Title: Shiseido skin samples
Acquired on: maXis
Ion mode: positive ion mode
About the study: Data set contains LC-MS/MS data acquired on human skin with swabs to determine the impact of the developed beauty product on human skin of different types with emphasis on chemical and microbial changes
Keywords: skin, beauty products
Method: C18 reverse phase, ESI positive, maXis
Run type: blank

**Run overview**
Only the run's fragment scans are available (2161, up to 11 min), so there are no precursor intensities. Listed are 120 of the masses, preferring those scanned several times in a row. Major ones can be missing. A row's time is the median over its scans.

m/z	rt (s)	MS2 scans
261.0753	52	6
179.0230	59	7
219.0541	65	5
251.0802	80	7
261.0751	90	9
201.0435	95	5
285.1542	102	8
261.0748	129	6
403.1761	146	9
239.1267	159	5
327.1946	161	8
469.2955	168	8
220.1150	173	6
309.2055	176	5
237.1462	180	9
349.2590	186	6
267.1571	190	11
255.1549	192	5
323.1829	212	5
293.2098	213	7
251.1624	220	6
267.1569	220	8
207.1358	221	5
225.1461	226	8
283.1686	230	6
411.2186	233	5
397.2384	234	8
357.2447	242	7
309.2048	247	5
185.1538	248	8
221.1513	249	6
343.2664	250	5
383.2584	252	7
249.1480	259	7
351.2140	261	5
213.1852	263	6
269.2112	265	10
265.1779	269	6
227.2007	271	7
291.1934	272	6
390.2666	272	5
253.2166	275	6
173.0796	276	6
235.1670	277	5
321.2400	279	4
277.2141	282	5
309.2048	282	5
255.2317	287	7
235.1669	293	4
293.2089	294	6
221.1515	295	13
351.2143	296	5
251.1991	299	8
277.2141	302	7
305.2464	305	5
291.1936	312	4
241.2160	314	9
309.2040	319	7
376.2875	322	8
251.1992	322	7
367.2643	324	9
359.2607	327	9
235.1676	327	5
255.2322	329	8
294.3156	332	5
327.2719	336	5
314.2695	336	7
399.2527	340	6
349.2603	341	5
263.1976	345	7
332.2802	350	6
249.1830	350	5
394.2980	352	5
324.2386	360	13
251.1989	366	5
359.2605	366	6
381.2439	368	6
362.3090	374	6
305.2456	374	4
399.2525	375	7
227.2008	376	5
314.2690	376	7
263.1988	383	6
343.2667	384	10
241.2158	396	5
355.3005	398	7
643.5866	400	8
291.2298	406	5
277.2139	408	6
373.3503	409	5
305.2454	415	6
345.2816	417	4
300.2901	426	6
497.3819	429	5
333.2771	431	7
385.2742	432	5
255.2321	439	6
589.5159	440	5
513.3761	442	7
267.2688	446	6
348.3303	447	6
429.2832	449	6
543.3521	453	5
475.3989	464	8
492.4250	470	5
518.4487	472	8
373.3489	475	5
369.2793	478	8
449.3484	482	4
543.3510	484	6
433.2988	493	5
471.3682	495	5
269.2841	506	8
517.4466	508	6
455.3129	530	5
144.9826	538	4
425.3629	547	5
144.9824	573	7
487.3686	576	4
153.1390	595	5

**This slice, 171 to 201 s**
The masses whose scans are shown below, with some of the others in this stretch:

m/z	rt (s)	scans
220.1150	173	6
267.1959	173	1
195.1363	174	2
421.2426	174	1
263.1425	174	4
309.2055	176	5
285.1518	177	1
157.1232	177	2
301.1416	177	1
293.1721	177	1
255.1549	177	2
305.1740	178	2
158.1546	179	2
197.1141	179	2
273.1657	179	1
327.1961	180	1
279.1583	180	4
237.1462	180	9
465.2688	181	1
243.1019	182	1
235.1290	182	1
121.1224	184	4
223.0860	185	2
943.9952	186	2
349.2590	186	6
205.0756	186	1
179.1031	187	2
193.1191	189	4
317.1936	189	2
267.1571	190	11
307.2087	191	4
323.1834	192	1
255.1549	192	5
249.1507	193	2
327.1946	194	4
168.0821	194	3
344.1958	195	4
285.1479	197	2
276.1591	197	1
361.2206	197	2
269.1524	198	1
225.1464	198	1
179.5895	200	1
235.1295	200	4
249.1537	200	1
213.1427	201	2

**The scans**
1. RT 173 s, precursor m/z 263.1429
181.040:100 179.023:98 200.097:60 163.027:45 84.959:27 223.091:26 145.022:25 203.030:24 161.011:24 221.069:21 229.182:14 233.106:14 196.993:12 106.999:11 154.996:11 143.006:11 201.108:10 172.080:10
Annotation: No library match. Formula: undetermined. Precursor loses C3H9NO2 to 172.080.

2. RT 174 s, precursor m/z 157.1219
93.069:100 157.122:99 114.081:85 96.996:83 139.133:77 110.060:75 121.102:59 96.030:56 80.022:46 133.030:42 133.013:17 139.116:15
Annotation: Likely formula C9H16O2 ([M+H]+, ion C9H17O2+).

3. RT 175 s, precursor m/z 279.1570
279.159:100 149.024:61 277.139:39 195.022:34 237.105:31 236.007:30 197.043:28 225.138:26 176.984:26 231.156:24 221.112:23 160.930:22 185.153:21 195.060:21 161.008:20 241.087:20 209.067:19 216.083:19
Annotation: Tentative composition C16H23O4+. This scan alone may not settle the call. Much of the strong signal is not assigned to this ion.

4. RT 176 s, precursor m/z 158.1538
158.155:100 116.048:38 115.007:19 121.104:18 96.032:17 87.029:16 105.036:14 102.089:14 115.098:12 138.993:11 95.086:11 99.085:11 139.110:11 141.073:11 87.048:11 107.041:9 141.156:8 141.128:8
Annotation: Tentative composition C9H20NO+. This scan alone may not settle the call. Much of the strong signal is not assigned to this ion.

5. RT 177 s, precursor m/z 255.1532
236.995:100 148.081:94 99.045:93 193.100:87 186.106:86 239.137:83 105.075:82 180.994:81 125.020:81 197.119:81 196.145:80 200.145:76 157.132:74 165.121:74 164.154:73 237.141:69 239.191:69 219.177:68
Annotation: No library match. Formula: undetermined. Precursor loses H2O to 237.141, HCl to 219.177.

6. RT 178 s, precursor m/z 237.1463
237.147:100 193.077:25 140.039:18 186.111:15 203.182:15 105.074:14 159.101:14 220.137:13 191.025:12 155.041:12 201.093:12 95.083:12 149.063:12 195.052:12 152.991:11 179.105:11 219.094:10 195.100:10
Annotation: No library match. Formula: undetermined. Precursor loses C3H6 to 195.100, C6H6 to 159.101.

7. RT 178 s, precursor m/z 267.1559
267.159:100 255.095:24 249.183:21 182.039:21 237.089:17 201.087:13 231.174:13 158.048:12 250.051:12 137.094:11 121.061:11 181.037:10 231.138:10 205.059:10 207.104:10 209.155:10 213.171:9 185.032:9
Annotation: Tentative composition C13H24NaO4+. This scan alone may not settle the call.

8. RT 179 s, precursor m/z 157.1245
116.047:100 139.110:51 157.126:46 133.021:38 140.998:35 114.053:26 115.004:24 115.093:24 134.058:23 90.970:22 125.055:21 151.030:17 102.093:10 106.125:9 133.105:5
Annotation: Tentative composition C9H17O2+. This scan alone may not settle the call. Much of the strong signal is not assigned to this ion.

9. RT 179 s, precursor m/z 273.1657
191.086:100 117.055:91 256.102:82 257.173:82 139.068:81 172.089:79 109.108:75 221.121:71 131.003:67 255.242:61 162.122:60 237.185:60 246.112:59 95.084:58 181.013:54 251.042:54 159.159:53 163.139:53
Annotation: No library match. Formula: undetermined. By mass alone: 162.122 C6H16N3O2+, 159.159 C7H19N4+.

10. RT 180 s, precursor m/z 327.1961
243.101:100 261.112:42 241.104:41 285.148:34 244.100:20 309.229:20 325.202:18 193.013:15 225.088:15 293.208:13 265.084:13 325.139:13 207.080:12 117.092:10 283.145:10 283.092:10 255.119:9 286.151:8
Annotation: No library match. Formula: undetermined. Precursor loses H2S to 293.208, C3H6 to 285.148.

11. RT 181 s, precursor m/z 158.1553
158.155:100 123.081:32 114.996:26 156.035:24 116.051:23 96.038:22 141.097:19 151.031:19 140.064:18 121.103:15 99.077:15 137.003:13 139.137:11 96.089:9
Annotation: Tentative composition C9H20NO+. This scan alone may not settle the call. Much of the strong signal is not assigned to this ion.

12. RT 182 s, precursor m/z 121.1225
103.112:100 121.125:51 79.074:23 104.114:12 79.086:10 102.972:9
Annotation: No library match. Formula: undetermined. Precursor loses H2O to 103.112. By mass alone: 103.112 C6H15O+.

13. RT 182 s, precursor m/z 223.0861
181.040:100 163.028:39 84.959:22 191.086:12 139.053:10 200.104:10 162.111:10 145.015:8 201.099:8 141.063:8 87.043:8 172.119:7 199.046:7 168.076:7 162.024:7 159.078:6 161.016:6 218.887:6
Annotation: Reads as metal adduct ion.

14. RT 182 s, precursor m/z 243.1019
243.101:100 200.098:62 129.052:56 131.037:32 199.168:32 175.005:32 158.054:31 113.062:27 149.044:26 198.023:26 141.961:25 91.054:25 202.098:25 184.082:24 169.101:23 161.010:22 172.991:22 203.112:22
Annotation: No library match. Formula: undetermined. Precursor loses HNCO to 200.098, C2H2O3 to 169.101.

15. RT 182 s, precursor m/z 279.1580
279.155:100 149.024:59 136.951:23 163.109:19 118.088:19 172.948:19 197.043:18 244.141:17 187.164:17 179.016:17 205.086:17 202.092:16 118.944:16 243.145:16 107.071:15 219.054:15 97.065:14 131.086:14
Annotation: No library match. Formula: undetermined. By mass alone: 118.088 C5H12NO2+.

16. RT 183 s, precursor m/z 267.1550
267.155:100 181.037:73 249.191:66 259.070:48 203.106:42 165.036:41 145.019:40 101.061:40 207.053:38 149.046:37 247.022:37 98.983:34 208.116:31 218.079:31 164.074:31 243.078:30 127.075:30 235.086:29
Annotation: Tentative composition C13H24NaO4+. This scan alone may not settle the call. Much of the strong signal is not assigned to this ion.

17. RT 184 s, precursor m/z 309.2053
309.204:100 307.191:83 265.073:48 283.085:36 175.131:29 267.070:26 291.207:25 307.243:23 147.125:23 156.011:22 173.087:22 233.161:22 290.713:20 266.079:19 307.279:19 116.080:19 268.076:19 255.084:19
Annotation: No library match. Formula: undetermined. By mass alone: 147.125 C5H15N4O+.

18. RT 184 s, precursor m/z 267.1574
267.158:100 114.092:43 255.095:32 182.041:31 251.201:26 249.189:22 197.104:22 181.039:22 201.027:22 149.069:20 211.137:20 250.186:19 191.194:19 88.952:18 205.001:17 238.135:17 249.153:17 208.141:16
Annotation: Tentative composition C13H24NaO4+. This scan alone may not settle the call. Much of the strong signal is not assigned to this ion.

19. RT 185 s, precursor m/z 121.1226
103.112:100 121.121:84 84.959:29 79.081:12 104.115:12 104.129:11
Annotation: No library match. Formula: undetermined. Precursor loses H2O to 103.112. By mass alone: 103.112 C6H15O+.

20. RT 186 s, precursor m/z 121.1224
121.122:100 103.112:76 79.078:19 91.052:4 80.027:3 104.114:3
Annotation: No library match. Formula: undetermined. Precursor loses H2O to 103.112. By mass alone: 103.112 C6H15O+.

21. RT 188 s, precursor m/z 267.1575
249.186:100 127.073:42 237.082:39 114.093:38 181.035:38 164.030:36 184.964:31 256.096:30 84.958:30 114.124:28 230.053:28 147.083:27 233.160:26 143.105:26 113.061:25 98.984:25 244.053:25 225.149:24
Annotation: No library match. Formula: undetermined. By mass alone: 114.093 C6H12NO+.

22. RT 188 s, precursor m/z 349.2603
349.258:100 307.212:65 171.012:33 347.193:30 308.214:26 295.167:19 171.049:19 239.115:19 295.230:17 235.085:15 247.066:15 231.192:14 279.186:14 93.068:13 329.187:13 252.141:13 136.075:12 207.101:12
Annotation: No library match. Formula: undetermined. Precursor loses C3H6 to 307.212, 3 H2O to 295.230.

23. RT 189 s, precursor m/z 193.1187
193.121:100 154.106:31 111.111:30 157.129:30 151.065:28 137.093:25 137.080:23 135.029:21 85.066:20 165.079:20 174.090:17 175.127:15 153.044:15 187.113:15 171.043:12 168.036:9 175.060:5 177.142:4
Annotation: Tentative composition C10H18NaO2+. This ion alone may not settle the call. Much of the strong signal is not assigned to this ion.

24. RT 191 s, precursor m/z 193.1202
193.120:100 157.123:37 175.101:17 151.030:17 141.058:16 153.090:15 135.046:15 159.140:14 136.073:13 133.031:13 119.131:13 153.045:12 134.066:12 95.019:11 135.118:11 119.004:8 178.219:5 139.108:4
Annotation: Composition C10H18NaO2+; not identified further. This ion alone may not settle the call.

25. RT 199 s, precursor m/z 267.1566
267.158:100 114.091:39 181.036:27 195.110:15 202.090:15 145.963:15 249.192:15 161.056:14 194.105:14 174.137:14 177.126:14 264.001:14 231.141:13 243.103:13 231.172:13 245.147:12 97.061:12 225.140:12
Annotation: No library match. Formula: undetermined.

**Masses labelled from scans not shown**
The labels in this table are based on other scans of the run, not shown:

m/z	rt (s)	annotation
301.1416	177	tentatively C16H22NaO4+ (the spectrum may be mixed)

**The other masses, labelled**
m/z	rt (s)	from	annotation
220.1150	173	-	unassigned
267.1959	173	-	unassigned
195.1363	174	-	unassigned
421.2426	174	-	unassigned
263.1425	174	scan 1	unassigned
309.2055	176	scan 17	unassigned
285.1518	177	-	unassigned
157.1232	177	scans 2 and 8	probably C9H16O2 [M+H]+
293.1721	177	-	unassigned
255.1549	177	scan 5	unassigned
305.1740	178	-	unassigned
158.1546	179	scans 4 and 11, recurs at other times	tentatively C9H20NO+ (the spectrum may be mixed) (perhaps background, or a peak's tail)
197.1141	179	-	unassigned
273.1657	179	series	probably a PEG-type polymer or detergent, in a series with steps of C2H4O
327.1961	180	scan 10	unassigned
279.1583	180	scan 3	tentatively C16H23O4+ (the spectrum may be mixed)
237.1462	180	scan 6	unassigned
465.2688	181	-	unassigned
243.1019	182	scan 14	unassigned
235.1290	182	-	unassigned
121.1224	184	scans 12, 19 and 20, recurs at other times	unassigned (perhaps background, or a peak's tail)
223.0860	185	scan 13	probably a metal adduct ion
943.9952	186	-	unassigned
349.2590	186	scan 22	unassigned
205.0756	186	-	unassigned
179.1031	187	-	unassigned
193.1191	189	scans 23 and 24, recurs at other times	tentatively C10H18NaO2+ (the spectrum may be mixed) (perhaps background, or a peak's tail)
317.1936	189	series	probably a PEG-type polymer or detergent, in a series with steps of C2H4O
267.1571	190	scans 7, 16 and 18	tentatively C13H24NaO4+
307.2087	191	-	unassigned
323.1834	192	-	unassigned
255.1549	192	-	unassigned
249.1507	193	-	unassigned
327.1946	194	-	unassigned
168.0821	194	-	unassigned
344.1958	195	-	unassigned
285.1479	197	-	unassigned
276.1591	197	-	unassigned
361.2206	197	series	probably a PEG-type polymer or detergent, in a series with steps of C2H4O
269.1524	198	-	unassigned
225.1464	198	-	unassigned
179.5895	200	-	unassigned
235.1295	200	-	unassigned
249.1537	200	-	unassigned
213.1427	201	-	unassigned